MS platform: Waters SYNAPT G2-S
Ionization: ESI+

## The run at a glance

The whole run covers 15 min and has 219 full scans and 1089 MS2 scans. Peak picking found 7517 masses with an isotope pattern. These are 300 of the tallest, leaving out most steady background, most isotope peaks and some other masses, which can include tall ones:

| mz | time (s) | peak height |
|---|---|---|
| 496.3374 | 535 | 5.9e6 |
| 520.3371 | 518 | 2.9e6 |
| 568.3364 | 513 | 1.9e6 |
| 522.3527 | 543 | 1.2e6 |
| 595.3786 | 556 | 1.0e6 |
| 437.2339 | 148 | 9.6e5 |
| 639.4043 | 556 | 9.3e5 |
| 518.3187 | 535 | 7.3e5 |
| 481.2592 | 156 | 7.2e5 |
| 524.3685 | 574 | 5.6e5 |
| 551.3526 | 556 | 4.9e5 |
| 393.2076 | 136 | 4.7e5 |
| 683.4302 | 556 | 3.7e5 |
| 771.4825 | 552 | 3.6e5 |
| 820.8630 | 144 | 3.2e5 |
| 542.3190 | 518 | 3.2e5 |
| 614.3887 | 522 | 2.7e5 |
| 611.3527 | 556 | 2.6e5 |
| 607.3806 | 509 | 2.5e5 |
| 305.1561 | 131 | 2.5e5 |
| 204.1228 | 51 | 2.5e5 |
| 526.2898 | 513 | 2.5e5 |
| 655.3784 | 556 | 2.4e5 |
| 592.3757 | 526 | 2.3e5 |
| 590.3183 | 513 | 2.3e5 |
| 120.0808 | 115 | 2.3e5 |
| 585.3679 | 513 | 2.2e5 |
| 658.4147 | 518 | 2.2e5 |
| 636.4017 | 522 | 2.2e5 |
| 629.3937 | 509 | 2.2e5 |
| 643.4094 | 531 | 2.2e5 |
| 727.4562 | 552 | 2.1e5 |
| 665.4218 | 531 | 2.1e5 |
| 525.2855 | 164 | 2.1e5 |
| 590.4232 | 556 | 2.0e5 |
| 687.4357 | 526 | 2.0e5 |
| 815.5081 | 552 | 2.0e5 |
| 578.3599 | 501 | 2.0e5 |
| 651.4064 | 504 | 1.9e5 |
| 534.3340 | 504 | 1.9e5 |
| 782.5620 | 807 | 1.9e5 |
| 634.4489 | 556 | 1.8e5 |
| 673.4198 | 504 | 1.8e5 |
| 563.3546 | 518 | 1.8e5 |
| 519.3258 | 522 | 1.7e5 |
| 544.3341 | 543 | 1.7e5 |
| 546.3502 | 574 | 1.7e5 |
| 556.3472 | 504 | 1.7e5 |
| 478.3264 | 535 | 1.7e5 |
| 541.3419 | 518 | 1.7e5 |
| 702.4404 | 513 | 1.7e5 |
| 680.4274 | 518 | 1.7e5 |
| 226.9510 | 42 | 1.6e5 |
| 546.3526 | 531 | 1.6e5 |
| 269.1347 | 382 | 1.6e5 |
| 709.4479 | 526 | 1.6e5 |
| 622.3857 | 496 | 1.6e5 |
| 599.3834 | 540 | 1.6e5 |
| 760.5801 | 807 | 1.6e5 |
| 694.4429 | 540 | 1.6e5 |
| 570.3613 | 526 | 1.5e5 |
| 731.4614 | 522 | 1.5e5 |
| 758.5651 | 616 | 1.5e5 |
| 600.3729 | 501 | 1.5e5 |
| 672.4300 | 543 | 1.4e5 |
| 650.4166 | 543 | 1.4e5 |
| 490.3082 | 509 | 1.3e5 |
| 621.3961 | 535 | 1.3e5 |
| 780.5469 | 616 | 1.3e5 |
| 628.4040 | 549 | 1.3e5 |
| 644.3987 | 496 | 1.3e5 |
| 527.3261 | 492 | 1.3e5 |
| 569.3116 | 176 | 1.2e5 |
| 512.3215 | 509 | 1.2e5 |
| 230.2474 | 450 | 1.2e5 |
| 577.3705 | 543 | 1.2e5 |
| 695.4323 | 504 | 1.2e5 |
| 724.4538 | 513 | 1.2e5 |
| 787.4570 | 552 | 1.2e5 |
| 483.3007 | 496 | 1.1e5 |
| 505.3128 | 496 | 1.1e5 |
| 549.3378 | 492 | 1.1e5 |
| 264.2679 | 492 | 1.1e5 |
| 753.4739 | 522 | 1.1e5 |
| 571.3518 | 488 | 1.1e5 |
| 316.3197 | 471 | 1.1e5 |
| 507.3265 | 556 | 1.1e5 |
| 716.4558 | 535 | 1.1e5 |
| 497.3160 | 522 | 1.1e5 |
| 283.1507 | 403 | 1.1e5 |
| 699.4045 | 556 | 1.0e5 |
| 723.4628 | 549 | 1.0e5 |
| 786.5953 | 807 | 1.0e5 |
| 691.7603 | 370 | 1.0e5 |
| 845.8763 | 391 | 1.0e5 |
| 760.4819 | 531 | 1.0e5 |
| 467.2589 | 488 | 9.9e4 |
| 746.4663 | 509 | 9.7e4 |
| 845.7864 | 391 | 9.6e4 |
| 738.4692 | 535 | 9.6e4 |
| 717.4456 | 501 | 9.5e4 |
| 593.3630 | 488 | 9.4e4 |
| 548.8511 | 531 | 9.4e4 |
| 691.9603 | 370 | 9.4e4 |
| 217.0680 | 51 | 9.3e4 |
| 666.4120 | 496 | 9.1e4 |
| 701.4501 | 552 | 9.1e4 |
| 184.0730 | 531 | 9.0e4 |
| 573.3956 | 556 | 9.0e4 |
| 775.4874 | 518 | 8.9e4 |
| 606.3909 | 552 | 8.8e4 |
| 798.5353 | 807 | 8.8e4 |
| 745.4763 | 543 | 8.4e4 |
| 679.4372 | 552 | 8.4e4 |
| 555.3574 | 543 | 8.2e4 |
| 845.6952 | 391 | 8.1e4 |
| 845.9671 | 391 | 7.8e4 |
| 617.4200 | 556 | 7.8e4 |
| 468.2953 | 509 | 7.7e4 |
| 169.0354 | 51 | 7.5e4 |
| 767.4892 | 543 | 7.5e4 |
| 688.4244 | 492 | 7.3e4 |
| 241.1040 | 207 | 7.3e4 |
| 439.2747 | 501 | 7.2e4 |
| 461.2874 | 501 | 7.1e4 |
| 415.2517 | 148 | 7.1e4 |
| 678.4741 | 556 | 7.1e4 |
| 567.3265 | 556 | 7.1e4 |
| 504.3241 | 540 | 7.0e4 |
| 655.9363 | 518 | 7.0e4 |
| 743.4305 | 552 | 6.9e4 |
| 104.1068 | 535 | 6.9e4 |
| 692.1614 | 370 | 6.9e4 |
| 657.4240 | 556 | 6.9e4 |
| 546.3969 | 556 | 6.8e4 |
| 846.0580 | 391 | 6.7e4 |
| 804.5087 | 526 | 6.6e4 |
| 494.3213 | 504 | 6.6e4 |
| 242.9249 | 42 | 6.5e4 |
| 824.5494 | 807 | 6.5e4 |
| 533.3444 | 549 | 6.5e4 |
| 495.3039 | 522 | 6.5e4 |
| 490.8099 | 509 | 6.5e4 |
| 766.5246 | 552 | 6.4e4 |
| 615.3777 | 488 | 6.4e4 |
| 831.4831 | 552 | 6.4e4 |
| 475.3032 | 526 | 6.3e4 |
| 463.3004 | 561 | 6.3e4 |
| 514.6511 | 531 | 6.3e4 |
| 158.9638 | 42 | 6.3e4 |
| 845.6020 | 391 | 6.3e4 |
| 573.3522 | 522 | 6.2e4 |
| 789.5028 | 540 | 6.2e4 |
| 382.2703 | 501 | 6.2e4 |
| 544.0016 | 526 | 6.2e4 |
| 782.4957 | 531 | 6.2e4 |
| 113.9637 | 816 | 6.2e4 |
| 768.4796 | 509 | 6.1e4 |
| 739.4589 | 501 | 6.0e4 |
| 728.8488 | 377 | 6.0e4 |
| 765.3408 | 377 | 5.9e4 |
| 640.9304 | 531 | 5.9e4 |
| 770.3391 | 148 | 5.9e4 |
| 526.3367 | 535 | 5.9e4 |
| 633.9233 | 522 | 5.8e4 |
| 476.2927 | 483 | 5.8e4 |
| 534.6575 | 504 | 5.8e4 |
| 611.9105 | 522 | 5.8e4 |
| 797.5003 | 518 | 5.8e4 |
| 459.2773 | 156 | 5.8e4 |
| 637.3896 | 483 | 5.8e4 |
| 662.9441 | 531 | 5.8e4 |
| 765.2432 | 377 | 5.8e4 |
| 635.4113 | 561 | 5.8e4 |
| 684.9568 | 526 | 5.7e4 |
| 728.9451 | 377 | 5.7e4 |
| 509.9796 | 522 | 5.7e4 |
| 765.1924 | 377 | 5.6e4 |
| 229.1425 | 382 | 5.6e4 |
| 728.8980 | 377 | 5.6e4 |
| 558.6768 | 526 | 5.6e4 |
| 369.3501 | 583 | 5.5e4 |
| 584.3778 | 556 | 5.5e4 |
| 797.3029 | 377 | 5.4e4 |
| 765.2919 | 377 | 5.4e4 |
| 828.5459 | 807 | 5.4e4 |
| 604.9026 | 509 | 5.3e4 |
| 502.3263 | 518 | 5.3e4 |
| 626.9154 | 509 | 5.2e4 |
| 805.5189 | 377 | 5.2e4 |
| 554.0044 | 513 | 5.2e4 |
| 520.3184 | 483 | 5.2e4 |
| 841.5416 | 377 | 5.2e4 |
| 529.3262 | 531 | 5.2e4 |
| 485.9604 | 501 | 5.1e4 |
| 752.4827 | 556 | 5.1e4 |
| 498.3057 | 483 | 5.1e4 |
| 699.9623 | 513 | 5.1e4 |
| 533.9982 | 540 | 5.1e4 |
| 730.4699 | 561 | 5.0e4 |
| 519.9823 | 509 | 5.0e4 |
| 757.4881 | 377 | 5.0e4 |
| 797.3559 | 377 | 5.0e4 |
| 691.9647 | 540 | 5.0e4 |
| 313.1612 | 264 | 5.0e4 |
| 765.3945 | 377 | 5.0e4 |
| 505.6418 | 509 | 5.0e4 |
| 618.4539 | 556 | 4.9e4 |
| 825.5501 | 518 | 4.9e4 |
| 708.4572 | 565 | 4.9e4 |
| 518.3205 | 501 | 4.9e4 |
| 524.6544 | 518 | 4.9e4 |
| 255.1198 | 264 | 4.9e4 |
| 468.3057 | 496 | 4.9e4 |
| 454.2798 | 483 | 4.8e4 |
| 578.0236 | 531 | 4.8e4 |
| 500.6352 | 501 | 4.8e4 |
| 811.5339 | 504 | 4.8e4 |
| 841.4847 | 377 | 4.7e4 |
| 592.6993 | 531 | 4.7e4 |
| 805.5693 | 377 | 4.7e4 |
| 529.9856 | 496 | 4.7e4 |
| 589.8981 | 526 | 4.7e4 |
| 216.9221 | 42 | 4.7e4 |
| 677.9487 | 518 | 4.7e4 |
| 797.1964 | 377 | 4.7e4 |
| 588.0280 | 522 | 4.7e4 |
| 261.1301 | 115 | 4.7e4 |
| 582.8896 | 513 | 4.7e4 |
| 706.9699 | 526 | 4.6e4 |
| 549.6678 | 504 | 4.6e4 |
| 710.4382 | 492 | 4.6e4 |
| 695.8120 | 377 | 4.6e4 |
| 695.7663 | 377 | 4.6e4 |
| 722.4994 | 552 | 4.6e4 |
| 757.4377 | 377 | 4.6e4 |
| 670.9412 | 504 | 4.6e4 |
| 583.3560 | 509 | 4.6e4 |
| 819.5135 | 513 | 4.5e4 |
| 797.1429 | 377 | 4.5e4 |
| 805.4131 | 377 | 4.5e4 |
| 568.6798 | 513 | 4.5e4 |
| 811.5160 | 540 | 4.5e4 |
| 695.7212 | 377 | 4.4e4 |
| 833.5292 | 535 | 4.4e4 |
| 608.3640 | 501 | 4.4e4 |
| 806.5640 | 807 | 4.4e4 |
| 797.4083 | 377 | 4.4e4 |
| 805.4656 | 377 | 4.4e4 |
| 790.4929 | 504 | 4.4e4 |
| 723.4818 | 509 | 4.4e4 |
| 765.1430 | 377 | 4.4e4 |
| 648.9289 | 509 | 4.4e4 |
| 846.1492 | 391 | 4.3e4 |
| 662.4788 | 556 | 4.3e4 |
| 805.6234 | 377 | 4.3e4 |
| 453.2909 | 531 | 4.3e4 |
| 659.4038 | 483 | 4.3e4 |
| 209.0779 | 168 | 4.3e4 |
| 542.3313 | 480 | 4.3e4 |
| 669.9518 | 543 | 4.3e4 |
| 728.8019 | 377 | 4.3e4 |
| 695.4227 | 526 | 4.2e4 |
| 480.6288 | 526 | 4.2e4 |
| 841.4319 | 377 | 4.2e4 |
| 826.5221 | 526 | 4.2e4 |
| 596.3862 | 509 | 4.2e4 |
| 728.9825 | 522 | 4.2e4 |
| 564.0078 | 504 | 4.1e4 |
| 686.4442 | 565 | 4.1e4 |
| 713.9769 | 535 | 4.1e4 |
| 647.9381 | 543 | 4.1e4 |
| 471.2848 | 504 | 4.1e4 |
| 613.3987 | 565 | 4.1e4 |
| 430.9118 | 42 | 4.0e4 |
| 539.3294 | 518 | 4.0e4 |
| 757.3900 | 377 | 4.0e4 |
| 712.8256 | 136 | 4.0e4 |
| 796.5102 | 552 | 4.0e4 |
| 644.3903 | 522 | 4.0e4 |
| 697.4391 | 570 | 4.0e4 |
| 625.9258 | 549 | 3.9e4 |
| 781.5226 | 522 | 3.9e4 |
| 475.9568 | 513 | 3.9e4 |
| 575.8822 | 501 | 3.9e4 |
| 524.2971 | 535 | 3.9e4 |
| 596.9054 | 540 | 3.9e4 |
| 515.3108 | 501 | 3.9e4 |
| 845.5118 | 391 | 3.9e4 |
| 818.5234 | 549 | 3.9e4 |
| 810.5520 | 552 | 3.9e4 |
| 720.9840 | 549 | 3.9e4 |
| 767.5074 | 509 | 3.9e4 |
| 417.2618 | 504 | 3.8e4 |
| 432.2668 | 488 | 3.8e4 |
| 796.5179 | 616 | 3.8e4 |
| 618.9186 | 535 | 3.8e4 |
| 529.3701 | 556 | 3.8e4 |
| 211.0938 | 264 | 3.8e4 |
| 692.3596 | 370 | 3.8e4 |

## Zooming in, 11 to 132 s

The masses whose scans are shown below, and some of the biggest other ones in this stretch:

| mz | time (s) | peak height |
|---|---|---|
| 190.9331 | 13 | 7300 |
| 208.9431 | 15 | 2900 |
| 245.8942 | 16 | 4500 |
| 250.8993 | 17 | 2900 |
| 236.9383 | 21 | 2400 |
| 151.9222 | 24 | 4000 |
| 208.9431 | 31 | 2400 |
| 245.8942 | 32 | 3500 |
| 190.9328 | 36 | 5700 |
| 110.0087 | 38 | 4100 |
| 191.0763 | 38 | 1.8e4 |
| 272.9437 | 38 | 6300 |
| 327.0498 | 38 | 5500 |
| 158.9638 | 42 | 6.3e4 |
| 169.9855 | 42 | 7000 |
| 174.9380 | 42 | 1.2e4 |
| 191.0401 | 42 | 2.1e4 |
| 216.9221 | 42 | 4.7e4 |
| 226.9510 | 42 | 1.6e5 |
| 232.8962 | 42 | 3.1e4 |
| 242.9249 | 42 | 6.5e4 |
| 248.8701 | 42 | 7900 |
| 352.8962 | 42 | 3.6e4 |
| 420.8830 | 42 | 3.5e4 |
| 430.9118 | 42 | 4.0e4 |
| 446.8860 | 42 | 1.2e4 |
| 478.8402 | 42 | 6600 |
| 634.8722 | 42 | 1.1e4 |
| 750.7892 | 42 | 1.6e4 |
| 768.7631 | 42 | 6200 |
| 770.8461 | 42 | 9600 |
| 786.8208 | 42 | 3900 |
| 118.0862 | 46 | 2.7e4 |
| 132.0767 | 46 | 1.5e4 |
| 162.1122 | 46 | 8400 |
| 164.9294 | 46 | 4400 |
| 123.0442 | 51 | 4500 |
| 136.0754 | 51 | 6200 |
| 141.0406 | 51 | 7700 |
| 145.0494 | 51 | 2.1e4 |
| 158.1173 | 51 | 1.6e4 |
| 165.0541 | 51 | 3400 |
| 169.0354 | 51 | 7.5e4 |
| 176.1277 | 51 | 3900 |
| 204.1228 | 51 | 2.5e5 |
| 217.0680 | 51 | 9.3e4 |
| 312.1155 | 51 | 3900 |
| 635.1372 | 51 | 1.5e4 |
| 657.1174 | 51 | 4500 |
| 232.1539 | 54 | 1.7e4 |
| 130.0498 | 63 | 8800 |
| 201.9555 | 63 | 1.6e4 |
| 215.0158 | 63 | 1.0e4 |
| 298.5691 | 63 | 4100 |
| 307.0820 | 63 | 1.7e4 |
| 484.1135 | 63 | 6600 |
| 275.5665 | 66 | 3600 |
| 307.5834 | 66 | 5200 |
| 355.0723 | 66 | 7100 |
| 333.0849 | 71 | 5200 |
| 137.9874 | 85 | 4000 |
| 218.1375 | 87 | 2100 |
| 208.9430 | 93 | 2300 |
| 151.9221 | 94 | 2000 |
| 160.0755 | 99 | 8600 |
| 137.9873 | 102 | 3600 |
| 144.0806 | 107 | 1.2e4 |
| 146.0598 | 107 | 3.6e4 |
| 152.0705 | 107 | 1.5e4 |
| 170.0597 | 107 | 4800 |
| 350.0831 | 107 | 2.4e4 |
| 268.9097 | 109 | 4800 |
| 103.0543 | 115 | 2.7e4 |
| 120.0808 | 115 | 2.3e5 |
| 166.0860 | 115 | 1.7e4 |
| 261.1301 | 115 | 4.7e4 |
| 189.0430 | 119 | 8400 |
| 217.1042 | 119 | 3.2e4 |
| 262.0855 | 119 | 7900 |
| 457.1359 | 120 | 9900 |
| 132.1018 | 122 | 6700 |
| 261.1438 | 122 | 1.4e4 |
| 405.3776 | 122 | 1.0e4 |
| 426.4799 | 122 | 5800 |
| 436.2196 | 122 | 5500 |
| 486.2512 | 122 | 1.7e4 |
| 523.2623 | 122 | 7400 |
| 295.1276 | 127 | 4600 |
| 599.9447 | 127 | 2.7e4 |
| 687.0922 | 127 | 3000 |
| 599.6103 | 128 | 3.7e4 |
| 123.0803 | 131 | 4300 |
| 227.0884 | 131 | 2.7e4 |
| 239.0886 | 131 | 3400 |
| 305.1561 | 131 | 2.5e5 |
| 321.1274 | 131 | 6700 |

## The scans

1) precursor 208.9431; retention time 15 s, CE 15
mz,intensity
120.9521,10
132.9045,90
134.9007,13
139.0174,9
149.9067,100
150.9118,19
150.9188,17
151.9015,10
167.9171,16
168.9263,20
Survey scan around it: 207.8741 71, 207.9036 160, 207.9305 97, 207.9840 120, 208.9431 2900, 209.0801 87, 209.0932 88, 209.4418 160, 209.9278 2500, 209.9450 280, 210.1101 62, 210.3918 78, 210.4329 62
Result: Reads as inorganic or metal-containing ion. This scan alone may not settle the call.

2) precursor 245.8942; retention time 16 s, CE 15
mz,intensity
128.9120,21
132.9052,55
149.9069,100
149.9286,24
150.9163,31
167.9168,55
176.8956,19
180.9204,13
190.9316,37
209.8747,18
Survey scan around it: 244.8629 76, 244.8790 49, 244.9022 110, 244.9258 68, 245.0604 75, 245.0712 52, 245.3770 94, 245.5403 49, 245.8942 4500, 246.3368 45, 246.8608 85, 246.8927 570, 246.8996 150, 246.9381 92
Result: Reads as inorganic or metal-containing ion. This scan alone may not settle the call.

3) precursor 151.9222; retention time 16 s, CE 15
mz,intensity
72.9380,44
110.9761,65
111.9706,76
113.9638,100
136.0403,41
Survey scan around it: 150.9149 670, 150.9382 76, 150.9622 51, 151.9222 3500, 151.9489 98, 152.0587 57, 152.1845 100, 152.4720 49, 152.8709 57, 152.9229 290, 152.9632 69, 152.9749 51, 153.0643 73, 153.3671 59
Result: Reads as inorganic or metal-containing ion. This scan alone may not settle the call.

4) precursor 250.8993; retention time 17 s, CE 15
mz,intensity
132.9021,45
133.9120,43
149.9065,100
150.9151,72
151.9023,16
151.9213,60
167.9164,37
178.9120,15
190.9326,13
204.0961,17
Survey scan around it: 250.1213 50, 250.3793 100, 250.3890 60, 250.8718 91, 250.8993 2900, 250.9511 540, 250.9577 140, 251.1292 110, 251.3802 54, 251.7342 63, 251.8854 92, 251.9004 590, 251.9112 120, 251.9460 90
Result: Reads as inorganic or metal-containing ion. This scan alone may not settle the call.

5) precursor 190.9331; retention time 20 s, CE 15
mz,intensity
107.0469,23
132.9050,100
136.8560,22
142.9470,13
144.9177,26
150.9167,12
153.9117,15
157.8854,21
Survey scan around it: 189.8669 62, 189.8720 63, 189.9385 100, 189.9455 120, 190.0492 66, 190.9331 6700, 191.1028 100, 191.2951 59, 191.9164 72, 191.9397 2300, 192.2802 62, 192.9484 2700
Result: Reads as inorganic or metal-containing ion. This scan alone may not settle the call.

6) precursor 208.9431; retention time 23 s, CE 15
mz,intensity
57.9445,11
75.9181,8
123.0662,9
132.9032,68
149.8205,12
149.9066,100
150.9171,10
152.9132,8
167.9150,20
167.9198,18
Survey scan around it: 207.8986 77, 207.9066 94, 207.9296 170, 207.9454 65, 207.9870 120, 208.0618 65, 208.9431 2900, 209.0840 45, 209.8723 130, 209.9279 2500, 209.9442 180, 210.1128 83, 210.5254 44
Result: Reads as inorganic or metal-containing ion. This scan alone may not settle the call.

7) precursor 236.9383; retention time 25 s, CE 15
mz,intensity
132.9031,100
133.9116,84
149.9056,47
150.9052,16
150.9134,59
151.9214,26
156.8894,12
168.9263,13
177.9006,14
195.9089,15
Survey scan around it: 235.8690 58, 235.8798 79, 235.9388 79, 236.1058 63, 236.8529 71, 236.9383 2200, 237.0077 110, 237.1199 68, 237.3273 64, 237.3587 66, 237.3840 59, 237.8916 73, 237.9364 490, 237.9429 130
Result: Reads as inorganic or metal-containing ion.

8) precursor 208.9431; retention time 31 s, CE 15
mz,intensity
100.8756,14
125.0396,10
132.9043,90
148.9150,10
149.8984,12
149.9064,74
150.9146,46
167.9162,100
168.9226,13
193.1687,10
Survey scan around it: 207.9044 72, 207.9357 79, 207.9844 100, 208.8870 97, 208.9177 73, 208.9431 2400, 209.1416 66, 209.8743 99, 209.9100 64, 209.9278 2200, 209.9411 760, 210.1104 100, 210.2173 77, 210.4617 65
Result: Reads as inorganic or metal-containing ion.

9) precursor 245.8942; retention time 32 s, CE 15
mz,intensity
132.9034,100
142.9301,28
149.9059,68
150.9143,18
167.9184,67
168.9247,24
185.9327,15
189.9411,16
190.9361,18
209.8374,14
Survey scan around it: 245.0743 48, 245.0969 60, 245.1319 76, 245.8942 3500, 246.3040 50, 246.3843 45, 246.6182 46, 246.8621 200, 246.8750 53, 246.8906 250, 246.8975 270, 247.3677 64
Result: Reads as inorganic or metal-containing ion. This scan alone may not settle the call.

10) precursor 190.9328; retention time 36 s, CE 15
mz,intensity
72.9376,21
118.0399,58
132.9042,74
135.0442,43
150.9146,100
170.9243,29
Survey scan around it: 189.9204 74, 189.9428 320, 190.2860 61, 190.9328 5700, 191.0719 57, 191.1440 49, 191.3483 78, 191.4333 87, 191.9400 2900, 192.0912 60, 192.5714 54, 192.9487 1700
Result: Reads as inorganic or metal-containing ion. This scan alone may not settle the call.

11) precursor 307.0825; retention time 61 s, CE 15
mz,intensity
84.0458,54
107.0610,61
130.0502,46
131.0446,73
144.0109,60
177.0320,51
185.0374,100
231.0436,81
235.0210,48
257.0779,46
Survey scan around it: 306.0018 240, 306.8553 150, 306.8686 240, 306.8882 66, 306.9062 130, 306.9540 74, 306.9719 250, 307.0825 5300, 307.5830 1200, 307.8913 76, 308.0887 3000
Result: Reads as multiply charged ion. This ion alone may not settle the call.

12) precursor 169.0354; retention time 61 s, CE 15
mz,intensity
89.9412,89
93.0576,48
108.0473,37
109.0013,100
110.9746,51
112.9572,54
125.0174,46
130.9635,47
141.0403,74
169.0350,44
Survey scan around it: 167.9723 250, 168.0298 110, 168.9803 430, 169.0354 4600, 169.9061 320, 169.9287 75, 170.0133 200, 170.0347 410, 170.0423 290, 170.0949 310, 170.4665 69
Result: Best ion formula, uncertain: C5H5N4O3+. Much of the strong signal is not assigned to this ion.

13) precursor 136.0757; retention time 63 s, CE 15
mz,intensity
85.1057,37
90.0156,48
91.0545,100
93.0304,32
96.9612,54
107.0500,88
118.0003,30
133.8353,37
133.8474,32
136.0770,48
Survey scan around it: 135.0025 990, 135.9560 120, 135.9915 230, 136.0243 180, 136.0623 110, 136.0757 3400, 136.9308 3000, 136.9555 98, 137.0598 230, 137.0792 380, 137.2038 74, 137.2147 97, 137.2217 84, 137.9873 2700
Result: The ion is C8H10NO+. Much of the strong signal is not assigned to this ion.

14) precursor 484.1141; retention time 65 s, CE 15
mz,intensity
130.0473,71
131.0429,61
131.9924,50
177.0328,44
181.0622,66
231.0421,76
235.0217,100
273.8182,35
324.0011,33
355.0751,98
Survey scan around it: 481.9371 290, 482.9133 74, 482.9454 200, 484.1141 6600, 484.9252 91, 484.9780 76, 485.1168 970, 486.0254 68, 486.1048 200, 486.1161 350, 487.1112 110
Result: Losses from the precursor: C5H7NO3 to 355.0751. No confident formula. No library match.

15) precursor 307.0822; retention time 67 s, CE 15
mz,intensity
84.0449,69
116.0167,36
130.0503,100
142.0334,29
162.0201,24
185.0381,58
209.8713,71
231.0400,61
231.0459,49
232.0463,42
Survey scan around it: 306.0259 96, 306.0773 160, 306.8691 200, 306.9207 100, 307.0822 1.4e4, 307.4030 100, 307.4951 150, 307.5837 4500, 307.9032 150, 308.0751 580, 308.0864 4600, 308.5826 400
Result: Reads as multiply charged ion. This ion alone may not settle the call.

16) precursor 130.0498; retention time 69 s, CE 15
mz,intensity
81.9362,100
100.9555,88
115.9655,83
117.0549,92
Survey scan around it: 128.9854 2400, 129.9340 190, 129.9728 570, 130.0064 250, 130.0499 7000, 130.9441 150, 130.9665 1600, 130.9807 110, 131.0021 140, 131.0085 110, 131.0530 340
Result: Best ion formula, uncertain: C5H8NO3+. Much of the strong signal is not assigned to this ion.

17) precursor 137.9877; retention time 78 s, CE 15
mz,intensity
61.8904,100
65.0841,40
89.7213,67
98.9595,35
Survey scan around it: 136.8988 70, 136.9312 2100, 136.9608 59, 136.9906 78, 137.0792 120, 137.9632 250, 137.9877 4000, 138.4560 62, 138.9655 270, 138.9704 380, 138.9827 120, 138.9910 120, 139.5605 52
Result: Reads as inorganic or metal-containing ion. This scan alone may not settle the call.

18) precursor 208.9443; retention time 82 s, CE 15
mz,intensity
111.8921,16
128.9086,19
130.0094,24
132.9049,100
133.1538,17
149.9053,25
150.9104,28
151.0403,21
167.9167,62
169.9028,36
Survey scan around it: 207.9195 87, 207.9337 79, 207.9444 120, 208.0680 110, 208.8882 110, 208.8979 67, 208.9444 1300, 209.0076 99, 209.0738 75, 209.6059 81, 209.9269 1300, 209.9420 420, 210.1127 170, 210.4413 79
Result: Reads as inorganic or metal-containing ion. This scan alone may not settle the call. The spectrum may be mixed.

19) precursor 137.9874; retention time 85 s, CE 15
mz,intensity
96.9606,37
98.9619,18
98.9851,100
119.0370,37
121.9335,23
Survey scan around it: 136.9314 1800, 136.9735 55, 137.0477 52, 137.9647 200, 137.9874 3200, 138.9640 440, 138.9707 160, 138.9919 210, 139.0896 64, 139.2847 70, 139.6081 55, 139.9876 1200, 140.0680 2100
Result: Reads as inorganic or metal-containing ion. This scan alone may not settle the call.

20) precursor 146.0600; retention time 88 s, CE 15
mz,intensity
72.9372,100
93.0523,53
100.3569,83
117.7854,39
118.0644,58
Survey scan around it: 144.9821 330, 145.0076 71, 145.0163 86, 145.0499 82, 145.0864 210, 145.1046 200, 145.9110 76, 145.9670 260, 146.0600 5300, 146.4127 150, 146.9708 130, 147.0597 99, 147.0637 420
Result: Best ion formula, uncertain: C9H8NO+. Much of the strong signal is not assigned to this ion.

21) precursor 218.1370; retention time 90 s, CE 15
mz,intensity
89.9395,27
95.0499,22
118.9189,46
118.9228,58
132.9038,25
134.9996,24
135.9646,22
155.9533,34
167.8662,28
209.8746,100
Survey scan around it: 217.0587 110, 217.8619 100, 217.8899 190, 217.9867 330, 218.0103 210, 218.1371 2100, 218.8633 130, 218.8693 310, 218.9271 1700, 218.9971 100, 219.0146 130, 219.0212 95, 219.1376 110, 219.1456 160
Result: Best ion formula, uncertain: C10H20NO4+. This scan alone may not settle the call. Much of the strong signal is not assigned to this ion.

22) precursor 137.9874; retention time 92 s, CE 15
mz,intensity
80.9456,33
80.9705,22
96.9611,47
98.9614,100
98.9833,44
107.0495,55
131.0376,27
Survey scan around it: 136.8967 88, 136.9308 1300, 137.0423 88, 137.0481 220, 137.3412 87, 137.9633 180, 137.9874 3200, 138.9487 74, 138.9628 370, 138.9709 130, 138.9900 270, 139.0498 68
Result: Reads as inorganic or metal-containing ion.

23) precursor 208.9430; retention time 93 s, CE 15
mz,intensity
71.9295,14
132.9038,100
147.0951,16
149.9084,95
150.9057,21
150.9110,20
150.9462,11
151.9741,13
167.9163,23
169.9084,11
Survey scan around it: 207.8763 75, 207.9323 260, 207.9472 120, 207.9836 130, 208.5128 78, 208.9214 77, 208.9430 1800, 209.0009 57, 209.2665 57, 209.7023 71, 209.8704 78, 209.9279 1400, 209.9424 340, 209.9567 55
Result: Reads as inorganic or metal-containing ion. This scan alone may not settle the call.

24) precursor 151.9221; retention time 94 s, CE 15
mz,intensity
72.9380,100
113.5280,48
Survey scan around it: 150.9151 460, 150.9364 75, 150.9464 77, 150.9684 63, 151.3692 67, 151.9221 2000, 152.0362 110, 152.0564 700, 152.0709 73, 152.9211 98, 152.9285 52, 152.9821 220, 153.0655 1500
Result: Reads as inorganic or metal-containing ion. This scan alone may not settle the call.

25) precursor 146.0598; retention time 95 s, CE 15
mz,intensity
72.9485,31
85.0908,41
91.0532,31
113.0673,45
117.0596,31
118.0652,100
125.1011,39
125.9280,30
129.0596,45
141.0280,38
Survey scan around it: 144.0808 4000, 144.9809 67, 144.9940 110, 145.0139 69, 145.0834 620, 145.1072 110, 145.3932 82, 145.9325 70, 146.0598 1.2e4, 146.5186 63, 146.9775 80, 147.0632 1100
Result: The ion is C9H8NO+. Much of the strong signal is not assigned to this ion.

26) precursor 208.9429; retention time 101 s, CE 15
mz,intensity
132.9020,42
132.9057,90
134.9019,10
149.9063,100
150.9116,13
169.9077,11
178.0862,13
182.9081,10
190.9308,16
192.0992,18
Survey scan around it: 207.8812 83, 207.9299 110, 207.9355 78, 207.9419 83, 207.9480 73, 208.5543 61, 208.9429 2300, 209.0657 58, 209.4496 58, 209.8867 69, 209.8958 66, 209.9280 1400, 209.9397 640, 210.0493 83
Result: Reads as inorganic or metal-containing ion. This scan alone may not settle the call.

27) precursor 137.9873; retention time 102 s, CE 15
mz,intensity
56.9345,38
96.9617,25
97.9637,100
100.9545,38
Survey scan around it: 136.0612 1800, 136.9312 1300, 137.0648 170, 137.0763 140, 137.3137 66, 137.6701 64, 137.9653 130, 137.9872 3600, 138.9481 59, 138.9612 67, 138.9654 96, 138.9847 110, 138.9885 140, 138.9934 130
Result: Reads as inorganic or metal-containing ion. This scan alone may not settle the call.

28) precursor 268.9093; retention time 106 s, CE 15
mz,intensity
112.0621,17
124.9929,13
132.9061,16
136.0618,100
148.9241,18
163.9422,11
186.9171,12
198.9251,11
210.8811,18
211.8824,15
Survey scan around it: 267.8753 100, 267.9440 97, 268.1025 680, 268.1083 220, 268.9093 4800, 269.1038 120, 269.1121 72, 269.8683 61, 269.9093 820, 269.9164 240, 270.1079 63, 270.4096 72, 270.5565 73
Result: No confident formula. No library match.

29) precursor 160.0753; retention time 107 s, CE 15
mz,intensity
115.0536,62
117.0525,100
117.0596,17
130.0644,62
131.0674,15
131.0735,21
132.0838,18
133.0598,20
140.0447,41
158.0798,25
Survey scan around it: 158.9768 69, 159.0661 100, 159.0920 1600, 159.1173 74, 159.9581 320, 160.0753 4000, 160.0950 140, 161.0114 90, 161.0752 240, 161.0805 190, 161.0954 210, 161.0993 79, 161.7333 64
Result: C10H10NO+; most likely C10H9NO as [M+H]+. No structure assigned. Much of the strong signal is not assigned to this ion.

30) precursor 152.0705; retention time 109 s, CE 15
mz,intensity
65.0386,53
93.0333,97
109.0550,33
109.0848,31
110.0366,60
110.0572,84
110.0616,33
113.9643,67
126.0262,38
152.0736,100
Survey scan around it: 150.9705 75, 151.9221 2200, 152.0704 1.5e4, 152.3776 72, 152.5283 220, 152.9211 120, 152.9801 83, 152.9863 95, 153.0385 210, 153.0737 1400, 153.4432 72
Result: Losses from the precursor: C2H2O to 110.0616. No confident formula. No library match.

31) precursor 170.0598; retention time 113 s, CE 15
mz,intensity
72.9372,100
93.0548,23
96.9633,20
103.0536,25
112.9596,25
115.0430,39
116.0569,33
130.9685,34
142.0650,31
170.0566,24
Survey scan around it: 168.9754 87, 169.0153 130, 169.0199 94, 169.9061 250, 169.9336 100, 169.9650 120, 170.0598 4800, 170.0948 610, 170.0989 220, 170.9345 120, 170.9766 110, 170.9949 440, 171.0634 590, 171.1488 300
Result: Best ion formula, uncertain: C11H8NO+. This scan alone may not settle the call. Much of the strong signal is not assigned to this ion.

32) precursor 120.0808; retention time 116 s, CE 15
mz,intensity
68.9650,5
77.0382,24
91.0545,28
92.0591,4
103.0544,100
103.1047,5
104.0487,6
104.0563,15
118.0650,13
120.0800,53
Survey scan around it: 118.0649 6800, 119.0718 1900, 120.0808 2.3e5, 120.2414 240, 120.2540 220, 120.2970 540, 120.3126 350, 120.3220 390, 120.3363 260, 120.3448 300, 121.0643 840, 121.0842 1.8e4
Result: The ion is C8H10N+. This scan alone may not settle the call.
Annotated peaks: m/z 77.0382 C6H5+ (loss of C2H5N); m/z 91.0545 C7H7+ (loss of CH3N); m/z 103.0544 C8H7+ (loss of NH3); m/z 104.0487 C7H6N+ (loss of CH4); m/z 120.0800 C8H10N+ (precursor)

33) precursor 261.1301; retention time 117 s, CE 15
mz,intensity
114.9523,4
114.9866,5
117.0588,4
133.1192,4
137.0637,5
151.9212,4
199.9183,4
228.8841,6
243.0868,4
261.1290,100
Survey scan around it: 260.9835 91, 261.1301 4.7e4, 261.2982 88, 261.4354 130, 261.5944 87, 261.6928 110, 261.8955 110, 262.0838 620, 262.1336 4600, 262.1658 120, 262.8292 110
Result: Best ion formula, uncertain: C16H21OS+. May be an in-source fragment.

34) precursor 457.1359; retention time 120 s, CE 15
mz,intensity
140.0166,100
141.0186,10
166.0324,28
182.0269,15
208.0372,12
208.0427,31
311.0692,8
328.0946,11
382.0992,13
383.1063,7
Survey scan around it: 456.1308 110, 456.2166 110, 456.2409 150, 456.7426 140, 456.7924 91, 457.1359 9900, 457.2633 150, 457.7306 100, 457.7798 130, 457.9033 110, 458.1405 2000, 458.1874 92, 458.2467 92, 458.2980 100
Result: Tentatively acetaminophen glutathione conjugate, CC(=O)Nc1ccc(O)c(SCC(NC(=O)CCC(N)C(=O)O)C(=O)NCC(=O)O)c1 or a related isomer (C18H24N4O8S, [M+H]+). Likely class: Carboxylic acids and derivatives.
Annotated peaks: m/z 140.0166 C6H6NOS+; m/z 166.0324 C8H8NOS+; m/z 182.0269 C8H8NO2S+; m/z 208.0427 C10H10NO2S+; m/z 311.0692 C13H15N2O5S+

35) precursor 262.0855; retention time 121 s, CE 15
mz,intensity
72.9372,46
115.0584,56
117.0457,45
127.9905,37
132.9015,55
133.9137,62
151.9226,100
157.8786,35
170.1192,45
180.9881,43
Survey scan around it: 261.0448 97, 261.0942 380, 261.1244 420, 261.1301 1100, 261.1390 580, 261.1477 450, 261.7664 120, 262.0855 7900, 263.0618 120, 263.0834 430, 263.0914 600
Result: No confident formula. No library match.

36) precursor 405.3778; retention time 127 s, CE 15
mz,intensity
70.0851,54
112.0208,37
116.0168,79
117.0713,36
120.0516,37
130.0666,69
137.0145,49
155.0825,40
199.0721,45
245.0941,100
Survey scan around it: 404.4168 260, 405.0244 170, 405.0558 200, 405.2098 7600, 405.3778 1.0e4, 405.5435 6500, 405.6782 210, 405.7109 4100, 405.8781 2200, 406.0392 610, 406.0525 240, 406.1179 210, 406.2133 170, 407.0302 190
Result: No confident formula. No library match. The spectrum may be mixed.

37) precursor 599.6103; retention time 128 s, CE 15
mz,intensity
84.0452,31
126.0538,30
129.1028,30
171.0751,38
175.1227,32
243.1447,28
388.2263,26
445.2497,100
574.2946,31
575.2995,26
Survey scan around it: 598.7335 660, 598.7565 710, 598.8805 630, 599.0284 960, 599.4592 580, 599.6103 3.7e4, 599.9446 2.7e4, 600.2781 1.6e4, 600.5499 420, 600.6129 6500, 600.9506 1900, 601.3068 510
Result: No confident formula. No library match. The spectrum may be mixed.

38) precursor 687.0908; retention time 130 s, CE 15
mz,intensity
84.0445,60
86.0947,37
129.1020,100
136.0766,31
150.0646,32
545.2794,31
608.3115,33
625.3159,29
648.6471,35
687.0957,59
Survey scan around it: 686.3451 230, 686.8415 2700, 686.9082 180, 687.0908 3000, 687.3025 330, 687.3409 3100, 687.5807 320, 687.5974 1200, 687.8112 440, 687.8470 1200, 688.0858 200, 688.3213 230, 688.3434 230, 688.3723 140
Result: No confident formula. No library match. The spectrum may be mixed.

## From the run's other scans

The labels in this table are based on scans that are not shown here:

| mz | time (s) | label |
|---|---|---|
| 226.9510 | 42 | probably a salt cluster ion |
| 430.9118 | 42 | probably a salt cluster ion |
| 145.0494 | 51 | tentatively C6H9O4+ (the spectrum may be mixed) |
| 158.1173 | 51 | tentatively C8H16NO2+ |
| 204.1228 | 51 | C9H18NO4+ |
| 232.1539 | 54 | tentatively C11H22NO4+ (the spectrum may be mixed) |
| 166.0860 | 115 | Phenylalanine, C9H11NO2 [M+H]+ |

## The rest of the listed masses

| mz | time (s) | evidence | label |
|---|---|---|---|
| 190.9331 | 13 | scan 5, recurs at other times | probably an inorganic or metal-containing ion (perhaps background, or a peak's tail) |
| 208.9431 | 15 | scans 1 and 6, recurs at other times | probably an inorganic or metal-containing ion (perhaps background, or a peak's tail) |
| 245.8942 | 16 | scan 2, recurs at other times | probably an inorganic or metal-containing ion (perhaps background, or a peak's tail) |
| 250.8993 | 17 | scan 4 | probably an inorganic or metal-containing ion |
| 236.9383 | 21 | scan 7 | probably an inorganic or metal-containing ion |
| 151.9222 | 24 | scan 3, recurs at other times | probably an inorganic or metal-containing ion (perhaps background, or a peak's tail) |
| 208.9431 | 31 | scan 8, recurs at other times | probably an inorganic or metal-containing ion (perhaps background, or a peak's tail) |
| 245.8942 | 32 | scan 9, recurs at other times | probably an inorganic or metal-containing ion (perhaps background, or a peak's tail) |
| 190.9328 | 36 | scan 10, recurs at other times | probably an inorganic or metal-containing ion (perhaps background, or a peak's tail) |
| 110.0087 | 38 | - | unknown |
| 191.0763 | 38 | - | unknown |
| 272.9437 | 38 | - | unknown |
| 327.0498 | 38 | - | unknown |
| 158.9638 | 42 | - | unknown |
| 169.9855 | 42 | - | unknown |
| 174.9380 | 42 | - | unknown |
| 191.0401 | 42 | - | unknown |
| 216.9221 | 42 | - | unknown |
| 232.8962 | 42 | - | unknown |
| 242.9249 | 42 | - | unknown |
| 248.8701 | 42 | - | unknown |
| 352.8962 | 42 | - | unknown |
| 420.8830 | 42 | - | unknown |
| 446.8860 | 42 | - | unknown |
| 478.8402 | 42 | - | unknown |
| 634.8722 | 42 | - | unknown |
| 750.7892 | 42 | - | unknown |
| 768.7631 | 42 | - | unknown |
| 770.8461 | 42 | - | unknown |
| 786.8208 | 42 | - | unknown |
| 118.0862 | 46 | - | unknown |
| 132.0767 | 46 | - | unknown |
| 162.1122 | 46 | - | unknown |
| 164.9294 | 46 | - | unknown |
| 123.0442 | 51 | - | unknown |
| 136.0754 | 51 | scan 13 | probably C8H10NO+ (the spectrum may be mixed) |
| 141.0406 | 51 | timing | probably an in-source fragment of the molecule that gives 169.0354 (tentatively C5H5N4O3+) |
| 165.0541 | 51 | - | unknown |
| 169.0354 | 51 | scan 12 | tentatively C5H5N4O3+ (the spectrum may be mixed) |
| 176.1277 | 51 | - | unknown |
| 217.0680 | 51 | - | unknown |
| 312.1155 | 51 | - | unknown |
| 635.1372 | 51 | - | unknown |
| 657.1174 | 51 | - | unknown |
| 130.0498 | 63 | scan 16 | tentatively C5H8NO3+ (the spectrum may be mixed) |
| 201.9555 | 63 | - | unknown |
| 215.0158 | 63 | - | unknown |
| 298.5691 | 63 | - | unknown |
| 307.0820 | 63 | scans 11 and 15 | probably a multiply charged ion |
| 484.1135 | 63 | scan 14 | unknown |
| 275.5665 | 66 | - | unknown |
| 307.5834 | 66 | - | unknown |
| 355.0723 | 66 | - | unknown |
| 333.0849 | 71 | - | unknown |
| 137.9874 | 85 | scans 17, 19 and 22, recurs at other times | probably an inorganic or metal-containing ion (perhaps background, or a peak's tail) |
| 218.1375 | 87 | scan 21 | tentatively C10H20NO4+ (the spectrum may be mixed) |
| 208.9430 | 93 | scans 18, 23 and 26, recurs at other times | probably an inorganic or metal-containing ion (perhaps background, or a peak's tail) |
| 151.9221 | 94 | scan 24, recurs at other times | probably an inorganic or metal-containing ion (perhaps background, or a peak's tail) |
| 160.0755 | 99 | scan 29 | probably C10H9NO [M+H]+ (the spectrum may be mixed) |
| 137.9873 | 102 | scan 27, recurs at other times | probably an inorganic or metal-containing ion (perhaps background, or a peak's tail) |
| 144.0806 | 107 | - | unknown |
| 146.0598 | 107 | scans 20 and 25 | tentatively C9H8NO+ (the spectrum may be mixed) |
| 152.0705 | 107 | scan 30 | unknown |
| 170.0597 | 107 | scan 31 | tentatively C11H8NO+ (the spectrum may be mixed) |
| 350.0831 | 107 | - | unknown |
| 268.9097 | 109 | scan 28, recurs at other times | unknown (perhaps background, or a peak's tail) |
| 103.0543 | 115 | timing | probably an in-source fragment of the molecule that gives 120.0808 (C8H10N+) |
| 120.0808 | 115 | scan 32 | probably C8H10N+ |
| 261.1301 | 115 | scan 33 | tentatively C16H21OS+ |
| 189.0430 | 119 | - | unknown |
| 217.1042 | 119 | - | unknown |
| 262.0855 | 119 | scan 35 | unknown |
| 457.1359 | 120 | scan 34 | tentatively acetaminophen glutathione conjugate or an isomer, C18H24N4O8S [M+H]+ |
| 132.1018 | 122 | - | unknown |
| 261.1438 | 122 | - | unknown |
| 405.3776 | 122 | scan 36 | unknown |
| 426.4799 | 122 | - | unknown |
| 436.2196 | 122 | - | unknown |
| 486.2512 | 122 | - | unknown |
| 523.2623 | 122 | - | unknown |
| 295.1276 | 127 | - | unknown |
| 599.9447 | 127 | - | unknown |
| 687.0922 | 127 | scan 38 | unknown |
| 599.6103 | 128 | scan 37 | unknown |
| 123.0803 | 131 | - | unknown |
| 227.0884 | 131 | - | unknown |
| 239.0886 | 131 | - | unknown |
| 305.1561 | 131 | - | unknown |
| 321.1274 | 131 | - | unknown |